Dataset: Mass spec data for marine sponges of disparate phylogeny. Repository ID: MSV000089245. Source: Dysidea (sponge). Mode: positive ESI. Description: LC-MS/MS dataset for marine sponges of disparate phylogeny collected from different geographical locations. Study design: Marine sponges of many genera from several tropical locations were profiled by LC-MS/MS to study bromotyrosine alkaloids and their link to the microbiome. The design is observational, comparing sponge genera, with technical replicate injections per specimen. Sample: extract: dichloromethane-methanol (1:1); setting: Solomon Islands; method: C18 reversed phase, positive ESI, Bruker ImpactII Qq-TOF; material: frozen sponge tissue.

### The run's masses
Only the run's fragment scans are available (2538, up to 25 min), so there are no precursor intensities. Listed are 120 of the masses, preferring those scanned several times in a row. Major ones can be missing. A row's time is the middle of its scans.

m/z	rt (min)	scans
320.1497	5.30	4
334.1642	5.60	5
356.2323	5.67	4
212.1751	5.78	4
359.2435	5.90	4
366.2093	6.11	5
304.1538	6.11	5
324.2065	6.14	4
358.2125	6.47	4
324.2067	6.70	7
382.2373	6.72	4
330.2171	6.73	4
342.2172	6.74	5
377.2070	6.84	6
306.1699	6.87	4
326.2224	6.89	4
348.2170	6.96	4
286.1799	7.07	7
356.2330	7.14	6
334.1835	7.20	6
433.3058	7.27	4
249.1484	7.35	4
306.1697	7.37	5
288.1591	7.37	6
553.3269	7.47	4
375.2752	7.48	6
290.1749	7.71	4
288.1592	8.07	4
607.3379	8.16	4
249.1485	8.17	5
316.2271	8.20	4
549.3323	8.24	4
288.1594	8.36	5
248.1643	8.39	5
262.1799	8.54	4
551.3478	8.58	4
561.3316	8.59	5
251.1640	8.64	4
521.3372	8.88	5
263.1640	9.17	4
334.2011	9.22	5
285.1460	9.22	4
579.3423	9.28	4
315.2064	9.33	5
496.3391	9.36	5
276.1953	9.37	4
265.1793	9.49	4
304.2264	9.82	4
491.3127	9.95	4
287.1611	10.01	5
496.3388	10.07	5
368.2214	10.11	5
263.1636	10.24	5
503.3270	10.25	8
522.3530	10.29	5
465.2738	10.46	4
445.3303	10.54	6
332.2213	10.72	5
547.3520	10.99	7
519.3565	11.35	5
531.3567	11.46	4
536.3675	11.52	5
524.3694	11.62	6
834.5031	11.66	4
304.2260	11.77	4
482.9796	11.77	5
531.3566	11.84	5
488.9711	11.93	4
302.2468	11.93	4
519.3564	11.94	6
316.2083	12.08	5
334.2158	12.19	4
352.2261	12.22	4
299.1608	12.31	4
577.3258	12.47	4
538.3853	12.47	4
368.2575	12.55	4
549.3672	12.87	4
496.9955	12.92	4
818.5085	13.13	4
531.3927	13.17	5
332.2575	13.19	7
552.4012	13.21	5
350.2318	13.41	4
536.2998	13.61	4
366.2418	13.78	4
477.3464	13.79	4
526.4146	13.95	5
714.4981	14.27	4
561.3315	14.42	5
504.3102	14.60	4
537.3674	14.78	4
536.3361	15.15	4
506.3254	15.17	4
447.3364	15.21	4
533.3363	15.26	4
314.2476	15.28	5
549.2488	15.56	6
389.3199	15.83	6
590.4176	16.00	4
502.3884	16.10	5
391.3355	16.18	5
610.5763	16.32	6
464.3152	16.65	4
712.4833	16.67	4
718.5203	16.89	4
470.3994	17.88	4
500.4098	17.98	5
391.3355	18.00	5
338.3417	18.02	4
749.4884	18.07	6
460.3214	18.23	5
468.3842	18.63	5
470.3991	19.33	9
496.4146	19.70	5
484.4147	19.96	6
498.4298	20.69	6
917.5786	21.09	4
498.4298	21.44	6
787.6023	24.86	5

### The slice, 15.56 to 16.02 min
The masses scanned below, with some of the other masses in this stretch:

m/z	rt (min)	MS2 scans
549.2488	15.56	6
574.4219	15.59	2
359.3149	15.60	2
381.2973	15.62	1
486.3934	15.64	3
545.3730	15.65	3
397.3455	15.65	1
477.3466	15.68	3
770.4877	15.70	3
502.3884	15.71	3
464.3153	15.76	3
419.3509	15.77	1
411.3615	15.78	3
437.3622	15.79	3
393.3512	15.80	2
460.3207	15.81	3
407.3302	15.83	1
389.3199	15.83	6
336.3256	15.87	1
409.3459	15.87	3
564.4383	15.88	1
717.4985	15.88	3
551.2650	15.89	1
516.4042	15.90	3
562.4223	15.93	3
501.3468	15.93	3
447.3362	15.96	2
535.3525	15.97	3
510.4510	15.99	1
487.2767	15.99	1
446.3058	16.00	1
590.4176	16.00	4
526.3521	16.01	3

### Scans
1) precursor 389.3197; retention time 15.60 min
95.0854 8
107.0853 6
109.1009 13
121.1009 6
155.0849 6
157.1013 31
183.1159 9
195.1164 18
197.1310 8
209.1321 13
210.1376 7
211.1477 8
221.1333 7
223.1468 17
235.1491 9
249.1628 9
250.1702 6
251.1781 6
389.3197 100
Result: Ion formula probably C29H41+. This ion alone may not settle the call. (p = 0.69).
Fragment ions: 389.3197 = precursor; 251.1781 = C19H23+; 250.1702 = C19H22+•; 249.1628 = C19H21+; 223.1468 = C17H19+; 211.1477 = C16H19+; 209.1321 = C16H17+; 195.1164 = C15H15+; 183.1159 = C14H15+; 157.1013 = C12H13+; 155.0849 = C12H11+; 109.1009 = C8H13+; 107.0853 = C8H11+; 95.0854 = C7H11+

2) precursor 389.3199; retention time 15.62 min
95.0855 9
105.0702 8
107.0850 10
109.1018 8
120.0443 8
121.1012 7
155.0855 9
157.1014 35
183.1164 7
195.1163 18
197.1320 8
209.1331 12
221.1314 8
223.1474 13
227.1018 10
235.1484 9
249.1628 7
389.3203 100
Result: Ion formula probably C29H41+. This ion alone may not settle the call. (p = 0.62).
Fragment ions: 389.3203 = precursor; 249.1628 = C19H21+; 235.1484 = C18H19+; 223.1474 = C17H19+; 221.1314 = C17H17+; 209.1331 = C16H17+; 197.1320 = C15H17+; 195.1163 = C15H15+; 183.1164 = C14H15+; 157.1014 = C12H13+; 155.0855 = C12H11+; 109.1018 = C8H13+; 107.0850 = C8H11+; 105.0702 = C8H9+; 95.0855 = C7H11+

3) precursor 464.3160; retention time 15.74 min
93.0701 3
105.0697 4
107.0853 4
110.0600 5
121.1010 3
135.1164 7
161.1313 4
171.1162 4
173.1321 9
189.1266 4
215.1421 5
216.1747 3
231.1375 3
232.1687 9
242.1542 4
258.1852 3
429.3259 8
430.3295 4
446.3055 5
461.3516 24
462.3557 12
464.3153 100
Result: Likely formula C30H41NO3 ([M+H]+, ion C30H42NO3+). (p = 0.87).
Fragment ions: 464.3153 = precursor; 446.3055 = C30H40NO2+ (H2O lost); 258.1852 = C17H24NO+; 242.1542 = C16H20NO+; 232.1687 = C15H22NO+; 231.1375 = C15H19O2+; 216.1747 = C15H22N+; 215.1421 = C15H19O+; 189.1266 = C13H17O+; 173.1321 = C13H17+; 171.1162 = C13H15+; 161.1313 = C12H17+; 110.0600 = C6H8NO+; 107.0853 = C8H11+; 105.0697 = C8H9+; 93.0701 = C7H9+

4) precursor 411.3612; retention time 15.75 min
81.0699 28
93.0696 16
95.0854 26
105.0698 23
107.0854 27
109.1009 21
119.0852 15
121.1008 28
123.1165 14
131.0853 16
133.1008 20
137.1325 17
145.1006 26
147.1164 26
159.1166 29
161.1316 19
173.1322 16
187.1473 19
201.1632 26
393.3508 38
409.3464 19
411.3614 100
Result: The ion is C29H47O+. (p = 0.99).
Fragment ions: 411.3614 = precursor; 393.3508 = C29H45+ (H2O lost); 201.1632 = C15H21+; 187.1473 = C14H19+; 173.1322 = C13H17+; 161.1316 = C12H17+; 159.1166 = C12H15+; 147.1164 = C11H15+; 145.1006 = C11H13+; 137.1325 = C10H17+; 133.1008 = C10H13+; 131.0853 = C10H11+; 123.1165 = C9H15+; 119.0852 = C9H11+; 109.1009 = C8H13+; 107.0854 = C8H11+; 105.0698 = C8H9+; 95.0854 = C7H11+; 93.0696 = C7H9+; 81.0699 = C6H9+

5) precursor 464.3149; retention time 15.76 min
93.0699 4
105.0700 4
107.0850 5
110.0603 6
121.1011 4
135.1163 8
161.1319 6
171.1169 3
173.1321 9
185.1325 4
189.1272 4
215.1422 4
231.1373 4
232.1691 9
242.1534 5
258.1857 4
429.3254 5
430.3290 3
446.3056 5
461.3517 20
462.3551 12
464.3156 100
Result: Likely formula C30H41NO3 ([M+H]+, ion C30H42NO3+). (p = 0.87).
Fragment ions: 464.3156 = precursor; 446.3056 = C30H40NO2+ (H2O lost); 258.1857 = C17H24NO+; 242.1534 = C16H20NO+; 232.1691 = C15H22NO+; 231.1373 = C15H19O2+; 215.1422 = C15H19O+; 189.1272 = C13H17O+; 185.1325 = C14H17+; 173.1321 = C13H17+; 171.1169 = C13H15+; 161.1319 = C12H17+; 110.0603 = C6H8NO+; 107.0850 = C8H11+; 105.0700 = C8H9+; 93.0699 = C7H9+

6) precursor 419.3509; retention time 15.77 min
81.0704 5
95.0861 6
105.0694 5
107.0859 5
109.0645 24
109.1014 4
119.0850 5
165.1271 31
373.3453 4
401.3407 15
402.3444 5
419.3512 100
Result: The ion is C27H47O3+. (p = 0.99).
Fragment ions: 419.3512 = precursor; 401.3407 = C27H45O2+ (H2O lost); 373.3453 = C26H45O+ (CH2O2 lost); 165.1271 = C11H17O+; 119.0850 = C9H11+; 109.1014 = C8H13+; 109.0645 = C7H9O+; 107.0859 = C8H11+; 105.0694 = C8H9+; 95.0861 = C7H11+; 81.0704 = C6H9+

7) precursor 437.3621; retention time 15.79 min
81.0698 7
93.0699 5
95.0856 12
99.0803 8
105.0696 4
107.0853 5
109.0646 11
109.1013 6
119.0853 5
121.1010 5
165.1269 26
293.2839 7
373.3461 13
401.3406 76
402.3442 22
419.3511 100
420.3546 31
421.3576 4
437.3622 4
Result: Likely formula C27H48O4 ([M+H]+, ion C27H49O4+). (p = 0.91).
Fragment ions: 437.3622 = precursor; 419.3511 = C27H47O3+ (H2O lost); 401.3406 = C27H45O2+ (2 H2O lost); 373.3461 = C26H45O+ (CH2O2 + H2O lost); 293.2839 = C20H37O+; 165.1269 = C11H17O+; 119.0853 = C9H11+; 109.1013 = C8H13+; 109.0646 = C7H9O+; 107.0853 = C8H11+; 105.0696 = C8H9+; 99.0803 = C6H11O+; 95.0856 = C7H11+; 93.0699 = C7H9+; 81.0698 = C6H9+

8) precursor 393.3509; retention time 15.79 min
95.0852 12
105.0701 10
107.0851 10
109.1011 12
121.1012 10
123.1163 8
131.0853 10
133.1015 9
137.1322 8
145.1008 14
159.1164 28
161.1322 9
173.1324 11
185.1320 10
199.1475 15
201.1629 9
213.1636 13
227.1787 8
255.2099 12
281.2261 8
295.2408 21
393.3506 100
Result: Ion formula probably C29H45+. (p = 0.88).
Fragment ions: 393.3506 = precursor; 295.2408 = C22H31+ (C7H14 lost); 281.2261 = C21H29+; 255.2099 = C19H27+; 227.1787 = C17H23+; 213.1636 = C16H21+; 201.1629 = C15H21+; 199.1475 = C15H19+; 185.1320 = C14H17+; 173.1324 = C13H17+; 161.1322 = C12H17+; 159.1164 = C12H15+; 145.1008 = C11H13+; 137.1322 = C10H17+; 133.1015 = C10H13+; 131.0853 = C10H11+; 123.1163 = C9H15+; 109.1011 = C8H13+; 107.0851 = C8H11+; 105.0701 = C8H9+; 95.0852 = C7H11+

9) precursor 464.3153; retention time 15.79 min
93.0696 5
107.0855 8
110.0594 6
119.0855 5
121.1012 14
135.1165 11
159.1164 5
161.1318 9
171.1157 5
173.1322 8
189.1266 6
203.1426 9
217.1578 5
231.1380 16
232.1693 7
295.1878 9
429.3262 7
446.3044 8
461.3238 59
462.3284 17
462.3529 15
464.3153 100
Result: Ion formula probably C30H42NO3+.

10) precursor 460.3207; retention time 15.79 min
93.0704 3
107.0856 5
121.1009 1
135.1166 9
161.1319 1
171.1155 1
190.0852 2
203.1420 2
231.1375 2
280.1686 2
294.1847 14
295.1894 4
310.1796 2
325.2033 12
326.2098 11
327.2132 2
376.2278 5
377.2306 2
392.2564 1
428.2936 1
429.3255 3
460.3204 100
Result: Likely formula C31H41NO2 ([M+H]+, ion C31H42NO2+). (p = 0.78).
Fragment ions: 460.3204 = precursor; 428.2936 = C30H38NO+ (CH4O lost); 392.2564 = C26H34NO2+ (C5H8 lost); 376.2278 = C25H30NO2+ (C6H12 lost); 326.2098 = C21H28NO2+; 325.2033 = C21H27NO2+•; 310.1796 = C20H24NO2+; 294.1847 = C20H24NO+; 280.1686 = C19H22NO+; 231.1375 = C15H19O2+; 203.1420 = C14H19O+; 190.0852 = C11H12NO2+; 161.1319 = C12H17+; 107.0856 = C8H11+; 93.0704 = C7H9+

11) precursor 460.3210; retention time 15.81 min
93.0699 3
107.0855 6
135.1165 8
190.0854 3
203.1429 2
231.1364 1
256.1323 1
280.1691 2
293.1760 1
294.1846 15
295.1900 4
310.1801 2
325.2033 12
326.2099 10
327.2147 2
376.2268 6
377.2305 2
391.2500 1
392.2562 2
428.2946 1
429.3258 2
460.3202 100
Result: Likely formula C31H41NO2 ([M+H]+, ion C31H42NO2+). (p = 0.79).
Fragment ions: 460.3202 = precursor; 428.2946 = C30H38NO+ (CH4O lost); 392.2562 = C26H34NO2+ (C5H8 lost); 376.2268 = C25H30NO2+ (C6H12 lost); 326.2099 = C21H28NO2+; 325.2033 = C21H27NO2+•; 310.1801 = C20H24NO2+; 294.1846 = C20H24NO+; 280.1691 = C19H22NO+; 256.1323 = C16H18NO2+; 231.1364 = C15H19O2+; 203.1429 = C14H19O+; 190.0854 = C11H12NO2+; 107.0855 = C8H11+; 93.0699 = C7H9+

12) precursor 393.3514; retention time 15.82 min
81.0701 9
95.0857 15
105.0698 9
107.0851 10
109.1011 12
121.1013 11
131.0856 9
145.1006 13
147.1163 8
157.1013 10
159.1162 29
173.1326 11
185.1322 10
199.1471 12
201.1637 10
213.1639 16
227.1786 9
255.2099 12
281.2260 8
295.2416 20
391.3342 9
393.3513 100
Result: Ion formula probably C29H45+. (p = 0.88).
Fragment ions: 393.3513 = precursor; 295.2416 = C22H31+ (C7H14 lost); 281.2260 = C21H29+; 255.2099 = C19H27+; 227.1786 = C17H23+; 213.1639 = C16H21+; 201.1637 = C15H21+; 199.1471 = C15H19+; 185.1322 = C14H17+; 173.1326 = C13H17+; 159.1162 = C12H15+; 157.1013 = C12H13+; 147.1163 = C11H15+; 145.1006 = C11H13+; 131.0856 = C10H11+; 109.1011 = C8H13+; 107.0851 = C8H11+; 105.0698 = C8H9+; 95.0857 = C7H11+; 81.0701 = C6H9+

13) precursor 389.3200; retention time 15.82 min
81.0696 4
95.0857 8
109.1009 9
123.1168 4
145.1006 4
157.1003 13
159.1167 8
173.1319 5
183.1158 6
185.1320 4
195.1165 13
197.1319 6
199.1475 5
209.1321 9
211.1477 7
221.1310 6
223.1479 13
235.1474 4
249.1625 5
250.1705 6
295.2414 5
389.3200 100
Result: Ion formula probably C29H41+. Possibly formed in the source. (p = 0.52).
Fragment ions: 389.3200 = precursor; 295.2414 = C22H31+ (C7H10 lost); 250.1705 = C19H22+•; 249.1625 = C19H21+; 235.1474 = C18H19+; 223.1479 = C17H19+; 221.1310 = C17H17+; 211.1477 = C16H19+; 209.1321 = C16H17+; 199.1475 = C15H19+; 197.1319 = C15H17+; 195.1165 = C15H15+; 185.1320 = C14H17+; 183.1158 = C14H15+; 173.1319 = C13H17+; 159.1167 = C12H15+; 157.1003 = C12H13+; 145.1006 = C11H13+; 123.1168 = C9H15+; 109.1009 = C8H13+; 95.0857 = C7H11+; 81.0696 = C6H9+

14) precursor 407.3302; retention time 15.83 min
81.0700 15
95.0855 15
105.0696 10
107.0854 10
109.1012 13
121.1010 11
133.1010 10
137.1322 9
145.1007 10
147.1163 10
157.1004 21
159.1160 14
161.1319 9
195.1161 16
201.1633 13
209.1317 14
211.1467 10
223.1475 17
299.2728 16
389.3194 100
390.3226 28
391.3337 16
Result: Ion formula probably C29H43O+. (p = 0.78).
Fragment ions: 389.3194 = C29H41+ (H2O lost); 299.2728 = C22H35+; 223.1475 = C17H19+; 211.1467 = C16H19+; 209.1317 = C16H17+; 201.1633 = C15H21+; 195.1161 = C15H15+; 161.1319 = C12H17+; 159.1160 = C12H15+; 157.1004 = C12H13+; 147.1163 = C11H15+; 145.1007 = C11H13+; 137.1322 = C10H17+; 133.1010 = C10H13+; 109.1012 = C8H13+; 107.0854 = C8H11+; 105.0696 = C8H9+; 95.0855 = C7H11+; 81.0700 = C6H9+

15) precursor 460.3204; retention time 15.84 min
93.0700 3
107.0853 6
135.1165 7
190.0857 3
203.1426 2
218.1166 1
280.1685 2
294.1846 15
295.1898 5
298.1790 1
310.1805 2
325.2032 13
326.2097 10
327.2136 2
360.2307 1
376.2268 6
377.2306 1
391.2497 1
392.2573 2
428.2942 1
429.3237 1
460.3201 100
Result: Likely formula C31H41NO2 ([M+H]+, ion C31H42NO2+). (p = 0.79).
Fragment ions: 460.3201 = precursor; 428.2942 = C30H38NO+ (CH4O lost); 392.2573 = C26H34NO2+ (C5H8 lost); 376.2268 = C25H30NO2+ (C6H12 lost); 360.2307 = C25H30NO+; 326.2097 = C21H28NO2+; 325.2032 = C21H27NO2+•; 310.1805 = C20H24NO2+; 298.1790 = C19H24NO2+; 294.1846 = C20H24NO+; 280.1685 = C19H22NO+; 218.1166 = C13H16NO2+; 203.1426 = C14H19O+; 190.0857 = C11H12NO2+; 107.0853 = C8H11+; 93.0700 = C7H9+

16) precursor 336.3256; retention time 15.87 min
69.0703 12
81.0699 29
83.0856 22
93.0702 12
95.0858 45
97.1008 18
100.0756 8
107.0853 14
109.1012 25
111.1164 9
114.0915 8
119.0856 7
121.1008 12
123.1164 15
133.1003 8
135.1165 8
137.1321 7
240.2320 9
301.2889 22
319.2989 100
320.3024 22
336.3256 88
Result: The ion is C22H42NO+. (p = 0.98).
Fragment ions: 336.3256 = precursor; 319.2989 = C22H39O+ (NH3 lost); 301.2889 = C22H37+ (H2O + NH3 lost); 240.2320 = C15H30NO+ (C7H12 lost); 137.1321 = C10H17+; 133.1003 = C10H13+; 123.1164 = C9H15+; 119.0856 = C9H11+; 114.0915 = C6H12NO+; 111.1164 = C8H15+; 109.1012 = C8H13+; 107.0853 = C8H11+; 100.0756 = C5H10NO+; 97.1008 = C7H13+; 95.0858 = C7H11+; 93.0702 = C7H9+; 83.0856 = C6H11+; 81.0699 = C6H9+; 69.0703 = C5H9+

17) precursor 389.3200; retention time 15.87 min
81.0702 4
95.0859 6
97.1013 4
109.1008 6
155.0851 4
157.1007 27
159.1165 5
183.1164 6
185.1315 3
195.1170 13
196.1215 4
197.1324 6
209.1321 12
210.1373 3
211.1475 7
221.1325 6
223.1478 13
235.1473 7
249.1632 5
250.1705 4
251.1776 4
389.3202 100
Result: Ion formula probably C29H41+. Possibly formed in the source. (p = 0.61).
Fragment ions: 389.3202 = precursor; 250.1705 = C19H22+•; 249.1632 = C19H21+; 235.1473 = C18H19+; 223.1478 = C17H19+; 221.1325 = C17H17+; 211.1475 = C16H19+; 209.1321 = C16H17+; 197.1324 = C15H17+; 195.1170 = C15H15+; 185.1315 = C14H17+; 183.1164 = C14H15+; 159.1165 = C12H15+; 157.1007 = C12H13+; 155.0851 = C12H11+; 109.1008 = C8H13+; 97.1013 = C7H13+; 95.0859 = C7H11+; 81.0702 = C6H9+

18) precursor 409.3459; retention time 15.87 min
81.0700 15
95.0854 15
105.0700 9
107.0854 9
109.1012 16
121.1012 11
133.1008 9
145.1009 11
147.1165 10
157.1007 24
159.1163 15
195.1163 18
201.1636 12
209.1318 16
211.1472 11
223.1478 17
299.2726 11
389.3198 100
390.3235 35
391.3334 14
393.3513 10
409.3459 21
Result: Ion formula probably C29H45O+. A better scan would help confirm this. (p = 0.71).
Fragment ions: 409.3459 = precursor; 391.3334 = C29H43+ (H2O lost); 299.2726 = C22H35+; 223.1478 = C17H19+; 211.1472 = C16H19+; 209.1318 = C16H17+; 201.1636 = C15H21+; 195.1163 = C15H15+; 159.1163 = C12H15+; 157.1007 = C12H13+; 147.1165 = C11H15+; 145.1009 = C11H13+; 133.1008 = C10H13+; 109.1012 = C8H13+; 107.0854 = C8H11+; 105.0700 = C8H9+; 95.0854 = C7H11+; 81.0700 = C6H9+

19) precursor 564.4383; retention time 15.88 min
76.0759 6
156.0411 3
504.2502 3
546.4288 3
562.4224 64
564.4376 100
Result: Ion formula probably C30H63NO6P+.

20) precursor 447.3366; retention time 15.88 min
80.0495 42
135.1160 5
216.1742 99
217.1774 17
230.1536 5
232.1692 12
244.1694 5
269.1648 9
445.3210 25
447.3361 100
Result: Likely formula C30H42N2O ([M+H]+, ion C30H43N2O+). (p = 0.80).
Fragment ions: 447.3361 = precursor; 269.1648 = C17H21N2O+; 244.1694 = C16H22NO+; 232.1692 = C15H22NO+; 230.1536 = C15H20NO+; 216.1742 = C15H22N+; 80.0495 = C5H6N+

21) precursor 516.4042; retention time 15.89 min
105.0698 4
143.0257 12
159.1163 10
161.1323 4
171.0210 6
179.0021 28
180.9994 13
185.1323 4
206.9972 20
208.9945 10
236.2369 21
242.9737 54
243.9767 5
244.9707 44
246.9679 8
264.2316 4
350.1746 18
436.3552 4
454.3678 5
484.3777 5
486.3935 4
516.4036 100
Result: Fragments with one fitting formula: 161.1323 C12H17+, 159.1163 C12H15+, 105.0698 C8H9+. Formula: undetermined. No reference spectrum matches.

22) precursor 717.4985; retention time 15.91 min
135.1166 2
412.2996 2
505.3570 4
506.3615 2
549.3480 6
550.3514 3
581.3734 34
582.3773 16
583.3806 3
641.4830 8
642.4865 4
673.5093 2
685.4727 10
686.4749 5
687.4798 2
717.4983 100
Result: Precursor loses CH4O to 685.4727. Formula: undetermined. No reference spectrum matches.

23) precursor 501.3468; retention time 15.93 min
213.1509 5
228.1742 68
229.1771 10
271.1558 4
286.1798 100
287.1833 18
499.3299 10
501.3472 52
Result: Ion formula probably C33H45N2O2+. This ion alone may not settle the call. (p = 0.54).
Fragment ions: 501.3472 = precursor; 286.1798 = C18H24NO2+; 228.1742 = C16H22N+

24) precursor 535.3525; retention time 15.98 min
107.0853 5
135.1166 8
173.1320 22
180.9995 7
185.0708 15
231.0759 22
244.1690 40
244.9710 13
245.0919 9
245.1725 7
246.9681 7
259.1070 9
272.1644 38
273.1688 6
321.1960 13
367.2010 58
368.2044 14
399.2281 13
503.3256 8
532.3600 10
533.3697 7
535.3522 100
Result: Likely formula C33H46N2O4 ([M+H]+, ion C33H47N2O4+). (p = 0.79).
Fragment ions: 535.3522 = precursor; 503.3256 = C32H43N2O3+ (CH4O lost); 399.2281 = C23H31N2O4+; 367.2010 = C22H27N2O3+; 321.1960 = C21H25N2O+; 272.1644 = C17H22NO2+; 259.1070 = C14H15N2O3+; 245.0919 = C13H13N2O3+; 244.1690 = C16H22NO+; 231.0759 = C12H11N2O3+; 185.0708 = C11H9N2O+; 173.1320 = C13H17+; 107.0853 = C8H11+

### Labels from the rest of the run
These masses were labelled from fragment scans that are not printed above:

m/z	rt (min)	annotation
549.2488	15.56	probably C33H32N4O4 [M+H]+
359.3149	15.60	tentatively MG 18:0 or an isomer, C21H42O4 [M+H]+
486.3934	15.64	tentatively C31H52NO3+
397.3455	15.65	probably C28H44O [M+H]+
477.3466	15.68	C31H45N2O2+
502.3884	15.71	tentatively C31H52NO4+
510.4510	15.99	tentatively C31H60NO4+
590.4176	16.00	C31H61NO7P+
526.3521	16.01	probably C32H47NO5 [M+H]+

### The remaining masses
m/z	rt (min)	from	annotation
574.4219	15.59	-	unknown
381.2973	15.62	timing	probably [M+Na]+ of the molecule that gives 359.3149 (tentatively MG 18:0 or an isomer)
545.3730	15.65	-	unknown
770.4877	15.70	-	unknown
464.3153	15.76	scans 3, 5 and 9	probably C30H41NO3 [M+H]+
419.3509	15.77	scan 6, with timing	probably [M+H-H2O]+ of the molecule that gives 437.3622 (C27H48O4)
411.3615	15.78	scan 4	C29H47O+
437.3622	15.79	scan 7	probably C27H48O4 [M+H]+
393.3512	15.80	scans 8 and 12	tentatively C29H45+
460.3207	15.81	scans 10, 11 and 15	probably C31H41NO2 [M+H]+
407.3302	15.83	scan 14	tentatively C29H43O+
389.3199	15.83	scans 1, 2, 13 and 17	tentatively C29H41+
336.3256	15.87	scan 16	C22H42NO+
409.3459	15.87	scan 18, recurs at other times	tentatively C29H45O+ (perhaps background, or a peak's tail)
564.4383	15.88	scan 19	tentatively C30H63NO6P+
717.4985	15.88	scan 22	unknown
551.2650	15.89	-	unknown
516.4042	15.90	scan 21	unknown
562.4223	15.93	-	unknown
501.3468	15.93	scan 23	tentatively C33H45N2O2+
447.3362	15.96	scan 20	probably C30H42N2O [M+H]+
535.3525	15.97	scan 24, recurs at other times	probably C33H46N2O4 [M+H]+ (perhaps background, or a peak's tail)
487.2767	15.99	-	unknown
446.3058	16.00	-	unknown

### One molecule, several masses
- At 15.60 min, 2 masses probably come from one molecule, tentatively MG 18:0 or an isomer (C21H42O4): 359.3149 [M+H]+ and 381.2973 [M+Na]+.
- At 15.79 min, 2 masses probably come from one molecule, C27H48O4: 437.3622 [M+H]+ and 419.3509 [M+H-H2O]+.